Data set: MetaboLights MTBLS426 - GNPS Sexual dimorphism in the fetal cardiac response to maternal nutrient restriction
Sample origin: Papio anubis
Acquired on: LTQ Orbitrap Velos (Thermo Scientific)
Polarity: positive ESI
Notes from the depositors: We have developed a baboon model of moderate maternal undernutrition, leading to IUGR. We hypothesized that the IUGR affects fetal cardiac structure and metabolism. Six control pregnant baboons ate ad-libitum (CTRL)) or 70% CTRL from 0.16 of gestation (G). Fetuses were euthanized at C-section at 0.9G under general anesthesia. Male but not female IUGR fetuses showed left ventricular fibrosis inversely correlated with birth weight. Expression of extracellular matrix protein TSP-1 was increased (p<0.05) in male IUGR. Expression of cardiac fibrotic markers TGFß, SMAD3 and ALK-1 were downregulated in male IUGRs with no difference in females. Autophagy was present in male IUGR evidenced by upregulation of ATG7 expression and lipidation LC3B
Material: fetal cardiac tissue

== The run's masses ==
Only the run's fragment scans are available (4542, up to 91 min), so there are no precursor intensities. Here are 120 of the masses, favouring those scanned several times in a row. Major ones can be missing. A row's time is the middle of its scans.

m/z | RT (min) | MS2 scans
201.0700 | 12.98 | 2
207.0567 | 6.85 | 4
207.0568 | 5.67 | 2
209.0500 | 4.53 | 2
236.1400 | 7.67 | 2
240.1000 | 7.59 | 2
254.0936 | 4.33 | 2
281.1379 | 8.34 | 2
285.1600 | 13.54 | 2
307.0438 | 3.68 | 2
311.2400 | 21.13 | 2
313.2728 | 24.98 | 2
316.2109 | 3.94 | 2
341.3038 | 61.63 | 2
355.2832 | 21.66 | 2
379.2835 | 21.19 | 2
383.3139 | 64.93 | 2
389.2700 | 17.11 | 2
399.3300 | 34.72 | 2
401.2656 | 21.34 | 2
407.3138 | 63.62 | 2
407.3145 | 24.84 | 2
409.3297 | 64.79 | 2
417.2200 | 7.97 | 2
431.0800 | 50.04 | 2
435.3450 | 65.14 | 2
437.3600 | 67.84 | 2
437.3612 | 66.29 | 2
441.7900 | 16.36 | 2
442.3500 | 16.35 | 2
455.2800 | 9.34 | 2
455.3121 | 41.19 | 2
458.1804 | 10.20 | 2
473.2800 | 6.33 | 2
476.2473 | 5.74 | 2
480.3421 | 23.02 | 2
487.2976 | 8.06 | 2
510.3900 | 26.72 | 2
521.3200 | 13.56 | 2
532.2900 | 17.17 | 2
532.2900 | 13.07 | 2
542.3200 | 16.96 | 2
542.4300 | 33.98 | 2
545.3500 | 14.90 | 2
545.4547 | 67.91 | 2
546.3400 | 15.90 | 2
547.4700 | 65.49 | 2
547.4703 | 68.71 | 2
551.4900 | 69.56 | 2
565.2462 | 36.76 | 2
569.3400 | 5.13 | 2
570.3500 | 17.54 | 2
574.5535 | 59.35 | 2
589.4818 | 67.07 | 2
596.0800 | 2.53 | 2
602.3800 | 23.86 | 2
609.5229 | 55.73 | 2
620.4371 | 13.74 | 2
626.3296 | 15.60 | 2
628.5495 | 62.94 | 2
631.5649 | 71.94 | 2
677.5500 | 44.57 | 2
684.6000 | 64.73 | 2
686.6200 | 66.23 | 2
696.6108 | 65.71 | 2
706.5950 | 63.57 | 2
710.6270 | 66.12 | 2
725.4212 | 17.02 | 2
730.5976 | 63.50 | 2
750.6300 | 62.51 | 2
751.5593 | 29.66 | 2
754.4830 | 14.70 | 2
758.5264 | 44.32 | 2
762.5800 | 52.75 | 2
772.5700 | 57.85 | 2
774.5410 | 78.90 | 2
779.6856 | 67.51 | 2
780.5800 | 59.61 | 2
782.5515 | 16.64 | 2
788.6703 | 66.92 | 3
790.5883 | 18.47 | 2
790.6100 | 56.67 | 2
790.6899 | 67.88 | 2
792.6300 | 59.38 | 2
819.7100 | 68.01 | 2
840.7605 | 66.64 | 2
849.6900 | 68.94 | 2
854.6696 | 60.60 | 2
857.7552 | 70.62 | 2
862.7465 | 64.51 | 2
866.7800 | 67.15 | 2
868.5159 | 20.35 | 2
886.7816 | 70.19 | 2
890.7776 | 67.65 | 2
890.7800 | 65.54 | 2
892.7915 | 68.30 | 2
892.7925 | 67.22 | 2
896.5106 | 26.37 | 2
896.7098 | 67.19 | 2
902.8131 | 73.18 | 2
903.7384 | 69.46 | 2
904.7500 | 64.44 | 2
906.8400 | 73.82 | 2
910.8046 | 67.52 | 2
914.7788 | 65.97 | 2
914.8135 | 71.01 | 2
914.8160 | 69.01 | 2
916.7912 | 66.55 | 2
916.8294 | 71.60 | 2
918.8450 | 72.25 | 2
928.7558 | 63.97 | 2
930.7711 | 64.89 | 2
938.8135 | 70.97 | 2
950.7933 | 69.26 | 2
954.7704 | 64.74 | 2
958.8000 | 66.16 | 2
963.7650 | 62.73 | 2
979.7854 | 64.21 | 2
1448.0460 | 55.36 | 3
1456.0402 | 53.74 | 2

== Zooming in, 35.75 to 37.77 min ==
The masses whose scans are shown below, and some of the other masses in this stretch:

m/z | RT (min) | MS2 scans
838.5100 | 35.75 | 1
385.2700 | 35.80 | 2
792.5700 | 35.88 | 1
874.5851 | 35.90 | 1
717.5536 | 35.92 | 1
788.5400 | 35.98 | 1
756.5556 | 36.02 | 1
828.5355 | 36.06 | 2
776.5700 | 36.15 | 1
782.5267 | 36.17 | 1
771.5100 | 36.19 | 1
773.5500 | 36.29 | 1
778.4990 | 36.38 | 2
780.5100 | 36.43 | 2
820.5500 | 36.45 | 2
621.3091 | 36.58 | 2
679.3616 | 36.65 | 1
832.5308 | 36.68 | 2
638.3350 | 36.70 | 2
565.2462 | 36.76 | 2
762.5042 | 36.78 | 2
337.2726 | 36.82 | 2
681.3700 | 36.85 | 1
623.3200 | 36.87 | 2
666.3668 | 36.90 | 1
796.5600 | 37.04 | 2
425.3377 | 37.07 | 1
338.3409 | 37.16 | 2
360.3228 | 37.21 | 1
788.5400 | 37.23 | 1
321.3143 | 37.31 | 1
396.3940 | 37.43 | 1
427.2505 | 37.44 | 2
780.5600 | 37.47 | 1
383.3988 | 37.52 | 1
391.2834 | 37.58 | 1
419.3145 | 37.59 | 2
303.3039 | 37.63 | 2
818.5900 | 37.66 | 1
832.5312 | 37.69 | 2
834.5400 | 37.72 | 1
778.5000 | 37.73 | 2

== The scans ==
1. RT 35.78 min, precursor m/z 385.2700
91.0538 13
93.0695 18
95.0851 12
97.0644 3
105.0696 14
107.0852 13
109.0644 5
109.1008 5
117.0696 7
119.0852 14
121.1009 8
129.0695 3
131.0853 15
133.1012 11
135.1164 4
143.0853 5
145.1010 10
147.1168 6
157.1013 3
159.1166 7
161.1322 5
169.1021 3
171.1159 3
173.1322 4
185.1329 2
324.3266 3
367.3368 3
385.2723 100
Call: Tentative composition C25H37O3+.
Peaks:
- 91.0538 C7H7+
- 93.0695 C7H9+
- 95.0851 C7H11+
- 97.0644 C6H9O+
- 105.0696 C8H9+
- 107.0852 C8H11+
- 109.0644 C7H9O+
- 109.1008 C8H13+
- 117.0696 C9H9+
- 119.0852 C9H11+
- 121.1009 C9H13+
- 129.0695 C10H9+
- 131.0853 C10H11+
- 133.1012 C10H13+
- 135.1164 C10H15+
- 143.0853 C11H11+
- 145.1010 C11H13+
- 147.1168 C11H15+
- 157.1013 C12H13+
- 159.1166 C12H15+
- 161.1322 C12H17+
- 171.1159 C13H15+
- 173.1322 C13H17+
- 185.1329 C14H17+
- 385.2723 C25H37O3+ (precursor)

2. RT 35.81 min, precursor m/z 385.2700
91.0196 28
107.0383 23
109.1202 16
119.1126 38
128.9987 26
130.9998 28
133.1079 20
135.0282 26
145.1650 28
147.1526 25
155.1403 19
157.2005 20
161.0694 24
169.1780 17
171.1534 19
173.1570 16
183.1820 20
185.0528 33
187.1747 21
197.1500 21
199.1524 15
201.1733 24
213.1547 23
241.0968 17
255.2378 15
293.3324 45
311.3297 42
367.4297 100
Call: Tentative composition C25H37O3+. A better scan would help confirm this. Much of the strong signal is not assigned to this ion.

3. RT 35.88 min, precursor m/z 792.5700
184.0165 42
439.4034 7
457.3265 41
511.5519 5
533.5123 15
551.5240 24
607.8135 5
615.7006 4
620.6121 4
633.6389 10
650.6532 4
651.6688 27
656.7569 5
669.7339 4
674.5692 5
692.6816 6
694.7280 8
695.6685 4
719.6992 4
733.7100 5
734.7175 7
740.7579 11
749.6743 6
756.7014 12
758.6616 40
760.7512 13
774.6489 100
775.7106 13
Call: Tentative composition C42H83NO10P+. Much of the strong signal is not assigned to this ion.

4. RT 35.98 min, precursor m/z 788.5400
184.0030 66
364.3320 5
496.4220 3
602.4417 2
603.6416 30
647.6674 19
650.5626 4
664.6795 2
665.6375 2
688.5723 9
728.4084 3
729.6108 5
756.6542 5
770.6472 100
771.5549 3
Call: Tentative composition C42H79NO10P+. Much of the strong signal is not assigned to this ion.

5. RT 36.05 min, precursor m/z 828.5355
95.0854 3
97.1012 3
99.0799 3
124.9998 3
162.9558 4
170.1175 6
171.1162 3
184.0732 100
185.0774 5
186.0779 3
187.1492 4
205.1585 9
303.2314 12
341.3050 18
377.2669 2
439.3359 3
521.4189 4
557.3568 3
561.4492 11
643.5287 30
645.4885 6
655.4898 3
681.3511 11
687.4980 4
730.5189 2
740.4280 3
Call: Likely the lipid PS 38:4;O (C44H78NO11P, [M+H]+).
Peaks:
- 170.1175 C9H16NO2+
- 184.0732 C5H15NO4P+
- 205.1585 C14H21O+
- 303.2314 C20H31O2+
- 341.3050 C21H41O3+
- 561.4492 C35H61O5+
- 643.5287 C41H71O5+
- 645.4885 C43H65O4+

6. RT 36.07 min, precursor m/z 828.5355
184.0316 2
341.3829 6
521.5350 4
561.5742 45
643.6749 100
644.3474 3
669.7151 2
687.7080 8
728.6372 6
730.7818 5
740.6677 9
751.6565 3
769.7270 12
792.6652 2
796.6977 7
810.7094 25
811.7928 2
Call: Composition C44H79NO11P+; not identified further. A better scan would help confirm this. Much of the strong signal is not assigned to this ion.

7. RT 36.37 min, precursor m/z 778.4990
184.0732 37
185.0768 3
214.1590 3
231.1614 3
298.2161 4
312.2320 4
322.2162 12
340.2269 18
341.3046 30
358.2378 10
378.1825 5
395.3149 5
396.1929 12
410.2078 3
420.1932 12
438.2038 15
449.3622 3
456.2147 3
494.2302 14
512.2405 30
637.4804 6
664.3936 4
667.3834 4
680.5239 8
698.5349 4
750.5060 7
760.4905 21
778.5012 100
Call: Tentative composition C43H73NO9P+.
Peaks:
- 184.0732 C5H15NO4P+
- 214.1590 C15H20N+
- 298.2161 C20H28NO+
- 312.2320 C21H30NO+
- 322.2162 C22H28NO+
- 340.2269 C22H30NO2+
- 341.3046 C21H41O3+
- 358.2378 C22H32NO3+
- 378.1825 C20H29NO4P+
- 395.3149 C24H43O4+
- 396.1929 C20H31NO5P+
- 410.2078 C21H33NO5P+
- 438.2038 C22H33NO6P+
- 449.3622 C28H49O4+
- 456.2147 C22H35NO7P+
- 494.2302 C25H37NO7P+
- 512.2405 C25H39NO8P+
- 664.3936 C36H59NO8P+
- 680.5239 C43H70NO5+
- 698.5349 C43H72NO6+
- 750.5060 C42H73NO8P+
- 760.4905 C43H71NO8P+
- 778.5012 C43H73NO9P+ (precursor)

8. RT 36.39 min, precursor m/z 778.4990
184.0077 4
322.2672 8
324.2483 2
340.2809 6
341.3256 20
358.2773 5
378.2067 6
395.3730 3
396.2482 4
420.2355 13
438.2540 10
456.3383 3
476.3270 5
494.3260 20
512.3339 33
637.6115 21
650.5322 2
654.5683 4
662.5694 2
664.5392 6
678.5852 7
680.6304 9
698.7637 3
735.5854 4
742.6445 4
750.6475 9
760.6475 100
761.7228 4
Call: Tentative composition C43H73NO9P+. A better scan would help confirm this.

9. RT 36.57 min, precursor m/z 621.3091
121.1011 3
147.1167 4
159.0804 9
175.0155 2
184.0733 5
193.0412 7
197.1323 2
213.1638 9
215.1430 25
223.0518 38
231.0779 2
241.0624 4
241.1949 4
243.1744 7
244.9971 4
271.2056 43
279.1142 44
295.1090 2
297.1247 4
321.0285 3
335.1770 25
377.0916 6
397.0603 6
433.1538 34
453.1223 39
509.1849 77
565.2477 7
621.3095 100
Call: Likely formula C33H50O7P2 ([M+H]+, ion C33H51O7P2+). Likely class: Benzene and substituted derivatives.
Peaks:
- 147.1167 C11H15+
- 159.0804 C11H11O+
- 213.1638 C16H21+
- 215.1430 C15H19O+
- 223.0518 C11H12O3P+
- 241.0624 C11H14O4P+
- 241.1949 C18H25+
- 243.1744 C17H23O+
- 244.9971 C5H11O7P2+
- 271.2056 C19H27O+
- 279.1142 C15H20O3P+
- 297.1247 C15H22O4P+
- 335.1770 C19H28O3P+
- 377.0916 C15H23O7P2+
- 397.0603 C17H19O7P2+
- 433.1538 C19H31O7P2+
- 453.1223 C21H27O7P2+
- 509.1849 C25H35O7P2+
- 565.2477 C29H43O7P2+
- 621.3095 C33H51O7P2+ (precursor)

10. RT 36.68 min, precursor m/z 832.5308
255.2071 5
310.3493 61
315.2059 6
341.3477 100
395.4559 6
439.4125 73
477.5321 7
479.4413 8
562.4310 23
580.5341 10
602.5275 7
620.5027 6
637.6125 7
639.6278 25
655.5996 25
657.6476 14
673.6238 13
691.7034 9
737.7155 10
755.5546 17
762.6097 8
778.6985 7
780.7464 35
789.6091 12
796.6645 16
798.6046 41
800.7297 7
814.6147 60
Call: Tentative composition C43H79NO12P+. A better scan would help confirm this. Much of the strong signal is not assigned to this ion.

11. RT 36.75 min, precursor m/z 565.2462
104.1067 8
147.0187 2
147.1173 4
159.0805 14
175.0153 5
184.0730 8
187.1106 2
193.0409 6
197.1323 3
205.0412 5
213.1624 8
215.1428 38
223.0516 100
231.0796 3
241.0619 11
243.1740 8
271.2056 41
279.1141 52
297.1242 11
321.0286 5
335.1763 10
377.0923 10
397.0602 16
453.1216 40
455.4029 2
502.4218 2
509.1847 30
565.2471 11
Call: Tentative composition C29H43O7P2+.
Peaks:
- 147.1173 C11H15+
- 159.0805 C11H11O+
- 175.0153 C6H8O4P+
- 213.1624 C16H21+
- 215.1428 C15H19O+
- 223.0516 C11H12O3P+
- 241.0619 C11H14O4P+
- 243.1740 C17H23O+
- 271.2056 C19H27O+
- 279.1141 C15H20O3P+
- 297.1242 C15H22O4P+
- 321.0286 C11H15O7P2+
- 335.1763 C19H28O3P+
- 377.0923 C15H23O7P2+
- 397.0602 C17H19O7P2+
- 453.1216 C21H27O7P2+
- 509.1847 C25H35O7P2+
- 565.2471 C29H43O7P2+ (precursor)

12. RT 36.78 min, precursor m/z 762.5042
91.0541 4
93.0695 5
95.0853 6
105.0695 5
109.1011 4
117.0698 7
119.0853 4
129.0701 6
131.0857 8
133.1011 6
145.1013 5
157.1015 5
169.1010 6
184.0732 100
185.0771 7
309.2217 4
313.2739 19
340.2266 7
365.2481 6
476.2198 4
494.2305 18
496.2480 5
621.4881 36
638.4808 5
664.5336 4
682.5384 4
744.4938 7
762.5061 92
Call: Composition C43H73NO8P+; not identified further. Likely class: Glycerophospholipids.
Peaks:
- 91.0541 C7H7+
- 93.0695 C7H9+
- 95.0853 C7H11+
- 105.0695 C8H9+
- 109.1011 C8H13+
- 117.0698 C9H9+
- 119.0853 C9H11+
- 129.0701 C10H9+
- 131.0857 C10H11+
- 133.1011 C10H13+
- 145.1013 C11H13+
- 157.1015 C12H13+
- 169.1010 C13H13+
- 184.0732 C5H15NO4P+
- 309.2217 C22H29O+
- 313.2739 C19H37O3+
- 340.2266 C22H30NO2+
- 365.2481 C25H33O2+
- 476.2198 C25H35NO6P+
- 494.2305 C25H37NO7P+
- 496.2480 C25H39NO7P+
- 621.4881 C41H65O4+
- 682.5384 C43H72NO5+
- 744.4938 C43H71NO7P+
- 762.5061 C43H73NO8P+ (precursor)

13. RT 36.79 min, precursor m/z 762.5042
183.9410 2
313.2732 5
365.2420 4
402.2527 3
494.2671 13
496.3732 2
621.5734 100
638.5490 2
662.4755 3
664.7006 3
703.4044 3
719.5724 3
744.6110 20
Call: Composition C43H73NO8P+; not identified further. A better scan would help confirm this. Much of the strong signal is not assigned to this ion.

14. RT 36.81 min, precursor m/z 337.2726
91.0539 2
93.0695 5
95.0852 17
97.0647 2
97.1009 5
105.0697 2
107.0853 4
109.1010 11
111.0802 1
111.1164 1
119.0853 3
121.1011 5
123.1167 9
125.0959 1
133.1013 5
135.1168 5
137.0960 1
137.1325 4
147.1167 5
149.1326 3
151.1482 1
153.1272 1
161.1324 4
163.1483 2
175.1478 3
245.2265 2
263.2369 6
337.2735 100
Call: Likely the lipid MG 18:2 (C21H38O4, [M+H-H2O]+).
Peaks:
- 91.0539 C7H7+
- 93.0695 C7H9+
- 95.0852 C7H11+
- 97.0647 C6H9O+
- 97.1009 C7H13+
- 105.0697 C8H9+
- 107.0853 C8H11+
- 109.1010 C8H13+
- 111.0802 C7H11O+
- 111.1164 C8H15+
- 119.0853 C9H11+
- 121.1011 C9H13+
- 123.1167 C9H15+
- 125.0959 C8H13O+
- 133.1013 C10H13+
- 135.1168 C10H15+
- 137.0960 C9H13O+
- 137.1325 C10H17+
- 147.1167 C11H15+
- 149.1326 C11H17+
- 151.1482 C11H19+
- 153.1272 C10H17O+
- 161.1324 C12H17+
- 163.1483 C12H19+
- 175.1478 C13H19+
- 245.2265 C18H29+
- 263.2369 C18H31O+
- 337.2735 C21H37O3+ (precursor)

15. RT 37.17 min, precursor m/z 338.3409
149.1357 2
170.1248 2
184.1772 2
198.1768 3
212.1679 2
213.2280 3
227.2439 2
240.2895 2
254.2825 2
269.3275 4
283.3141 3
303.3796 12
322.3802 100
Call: Tentative composition C22H44NO+. A better scan would help confirm this. Much of the strong signal is not assigned to this ion.

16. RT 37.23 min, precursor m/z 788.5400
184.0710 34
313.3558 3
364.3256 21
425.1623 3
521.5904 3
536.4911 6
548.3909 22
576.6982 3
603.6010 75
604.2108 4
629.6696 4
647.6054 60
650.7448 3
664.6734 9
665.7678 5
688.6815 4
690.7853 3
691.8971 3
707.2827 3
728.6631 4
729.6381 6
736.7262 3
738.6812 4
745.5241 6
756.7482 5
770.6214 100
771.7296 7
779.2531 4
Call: Tentative composition C42H79NO10P+. Much of the strong signal is not assigned to this ion.

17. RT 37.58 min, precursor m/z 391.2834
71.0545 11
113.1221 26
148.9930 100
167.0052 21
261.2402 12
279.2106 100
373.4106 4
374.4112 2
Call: Tentative composition C24H39O4+. Much of the strong signal is not assigned to this ion.

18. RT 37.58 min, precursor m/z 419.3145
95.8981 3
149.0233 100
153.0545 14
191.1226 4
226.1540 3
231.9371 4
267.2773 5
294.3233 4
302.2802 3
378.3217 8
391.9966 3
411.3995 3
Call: Likely formula C26H42O4 ([M+H]+, ion C26H43O4+). Likely class: Benzene and substituted derivatives.
Candidates for C26H42O4 [M+H]+, with the chance of each:
- Diisononyl phthalate, CC(C)CCCCCCOC(=O)c1ccccc1C(=O)OCCCCCCC(C)C, p=0.09
- Octyl decyl phthalate, CCCCCCCCCCOC(=O)c1ccccc1C(=O)OCCCCCCCC, p=0.05
- Di(2-nonyl) phthalate, CCCCCCCC(C)OC(=O)c1ccccc1C(=O)OC(C)CCCCCCC, p=0.03
- Dinonyl phthalate, CCCCCCCCCOC(=O)c1ccccc1C(=O)OCCCCCCCCC, p=0.03
- something else, p=0.80
Peaks:
- 149.0233 C8H5O3+
- 153.0545 C8H9O3+

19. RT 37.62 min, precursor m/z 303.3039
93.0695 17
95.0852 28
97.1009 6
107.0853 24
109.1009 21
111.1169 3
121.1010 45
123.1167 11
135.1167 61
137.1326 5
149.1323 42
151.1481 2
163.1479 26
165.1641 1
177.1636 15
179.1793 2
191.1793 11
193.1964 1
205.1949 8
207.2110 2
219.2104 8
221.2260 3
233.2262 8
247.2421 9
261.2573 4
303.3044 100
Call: Composition C22H39+; not identified further.
Candidates for C22H38 [M+H]+, with the chance of each:
- CCC=CCC=CCC=CCC=CCCCCCCCCC (in silico), p=0.11
- something else, p=0.89
Peaks:
- 93.0695 C7H9+
- 95.0852 C7H11+
- 97.1009 C7H13+
- 107.0853 C8H11+
- 109.1009 C8H13+
- 111.1169 C8H15+
- 121.1010 C9H13+
- 123.1167 C9H15+
- 135.1167 C10H15+
- 137.1326 C10H17+
- 149.1323 C11H17+
- 151.1481 C11H19+
- 163.1479 C12H19+
- 177.1636 C13H21+
- 191.1793 C14H23+
- 205.1949 C15H25+
- 219.2104 C16H27+
- 221.2260 C16H29+
- 233.2262 C17H29+
- 247.2421 C18H31+
- 261.2573 C19H33+
- 303.3044 C22H39+ (precursor)

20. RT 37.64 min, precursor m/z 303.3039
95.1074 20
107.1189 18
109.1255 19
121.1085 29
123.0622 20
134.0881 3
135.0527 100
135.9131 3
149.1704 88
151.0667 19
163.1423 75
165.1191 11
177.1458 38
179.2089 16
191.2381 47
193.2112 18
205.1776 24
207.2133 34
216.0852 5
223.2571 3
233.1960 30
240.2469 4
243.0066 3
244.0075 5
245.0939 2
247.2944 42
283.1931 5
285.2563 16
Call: Composition C22H39+; not identified further. A better scan would help confirm this. Much of the strong signal is not assigned to this ion.

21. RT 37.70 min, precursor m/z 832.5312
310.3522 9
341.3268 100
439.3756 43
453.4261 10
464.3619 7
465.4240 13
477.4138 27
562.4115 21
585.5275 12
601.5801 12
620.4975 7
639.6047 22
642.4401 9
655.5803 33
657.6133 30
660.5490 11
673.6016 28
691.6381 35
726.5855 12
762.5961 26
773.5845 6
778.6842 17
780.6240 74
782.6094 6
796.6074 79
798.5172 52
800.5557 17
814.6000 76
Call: Tentative composition C43H79NO12P+. A better scan would help confirm this. Much of the strong signal is not assigned to this ion.

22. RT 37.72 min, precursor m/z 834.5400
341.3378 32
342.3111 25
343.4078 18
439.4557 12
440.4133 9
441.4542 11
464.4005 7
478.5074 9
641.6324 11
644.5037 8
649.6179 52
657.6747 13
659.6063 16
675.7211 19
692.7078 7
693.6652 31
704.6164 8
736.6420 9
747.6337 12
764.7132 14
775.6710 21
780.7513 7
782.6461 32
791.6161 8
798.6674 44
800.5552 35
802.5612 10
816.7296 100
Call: Tentative composition C43H79NO12P+. What was isolated is the M+2 isotope of that ion.

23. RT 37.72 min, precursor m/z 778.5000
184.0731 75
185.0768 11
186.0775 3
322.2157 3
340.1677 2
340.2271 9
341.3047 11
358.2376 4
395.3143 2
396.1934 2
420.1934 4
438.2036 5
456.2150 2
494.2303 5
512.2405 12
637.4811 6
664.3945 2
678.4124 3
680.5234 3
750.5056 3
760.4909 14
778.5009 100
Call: Tentative composition C43H73NO9P+.
Peaks:
- 184.0731 C5H15NO4P+
- 340.2271 C22H30NO2+
- 341.3047 C21H41O3+
- 358.2376 C22H32NO3+
- 438.2036 C22H33NO6P+
- 494.2303 C25H37NO7P+
- 512.2405 C25H39NO8P+
- 637.4811 C41H65O5+
- 678.4124 C37H61NO8P+
- 680.5234 C43H70NO5+
- 750.5056 C42H73NO8P+
- 760.4909 C43H71NO8P+
- 778.5009 C43H73NO9P+ (precursor)

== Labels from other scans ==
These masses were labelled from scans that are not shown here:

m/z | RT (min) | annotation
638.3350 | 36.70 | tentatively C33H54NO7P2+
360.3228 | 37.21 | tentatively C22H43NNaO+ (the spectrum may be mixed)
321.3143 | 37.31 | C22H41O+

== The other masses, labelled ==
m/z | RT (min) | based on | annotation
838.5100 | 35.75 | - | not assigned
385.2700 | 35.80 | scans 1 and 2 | tentatively C25H37O3+
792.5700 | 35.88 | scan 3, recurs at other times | tentatively C42H83NO10P+ (the spectrum may be mixed) (perhaps background, or a peak's tail)
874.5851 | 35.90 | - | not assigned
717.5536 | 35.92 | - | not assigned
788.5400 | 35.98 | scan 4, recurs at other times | tentatively C42H79NO10P+ (the spectrum may be mixed) (perhaps background, or a peak's tail)
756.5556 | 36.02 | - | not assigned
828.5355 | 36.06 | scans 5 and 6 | likely PS 38:4;O, C44H78NO11P [M+H]+
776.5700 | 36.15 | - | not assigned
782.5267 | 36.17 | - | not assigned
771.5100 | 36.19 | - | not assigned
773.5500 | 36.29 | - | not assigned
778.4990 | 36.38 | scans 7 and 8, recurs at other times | tentatively C43H73NO9P+ (perhaps background, or a peak's tail)
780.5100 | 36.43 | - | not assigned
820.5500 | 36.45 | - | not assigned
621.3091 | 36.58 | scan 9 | probably C33H50O7P2 [M+H]+
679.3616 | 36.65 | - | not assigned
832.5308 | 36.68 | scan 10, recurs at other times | tentatively C43H79NO12P+ (the spectrum may be mixed) (perhaps background, or a peak's tail)
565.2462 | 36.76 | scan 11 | tentatively C29H43O7P2+
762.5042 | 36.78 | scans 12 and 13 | C43H73NO8P+
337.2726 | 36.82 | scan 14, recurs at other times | likely MG 18:2, C21H38O4 [M+H-H2O]+ (perhaps background, or a peak's tail)
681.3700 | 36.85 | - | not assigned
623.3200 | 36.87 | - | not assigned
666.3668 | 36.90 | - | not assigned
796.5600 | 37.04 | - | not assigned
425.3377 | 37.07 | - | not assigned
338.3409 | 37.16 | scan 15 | tentatively C22H44NO+ (the spectrum may be mixed)
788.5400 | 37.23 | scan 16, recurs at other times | tentatively C42H79NO10P+ (the spectrum may be mixed) (perhaps background, or a peak's tail)
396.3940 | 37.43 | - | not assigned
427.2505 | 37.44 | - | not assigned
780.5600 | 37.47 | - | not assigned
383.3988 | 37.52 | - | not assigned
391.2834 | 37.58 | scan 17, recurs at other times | tentatively C24H39O4+ (the spectrum may be mixed) (perhaps background, or a peak's tail)
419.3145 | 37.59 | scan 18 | probably C26H42O4 [M+H]+
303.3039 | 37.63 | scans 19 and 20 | C22H39+
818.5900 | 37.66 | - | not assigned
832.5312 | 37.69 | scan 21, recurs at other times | tentatively C43H79NO12P+ (the spectrum may be mixed) (perhaps background, or a peak's tail)
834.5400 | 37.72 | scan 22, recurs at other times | perhaps an isotope peak of C43H79NO12P+ (perhaps background, or a peak's tail)
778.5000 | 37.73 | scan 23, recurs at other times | tentatively C43H73NO9P+ (perhaps background, or a peak's tail)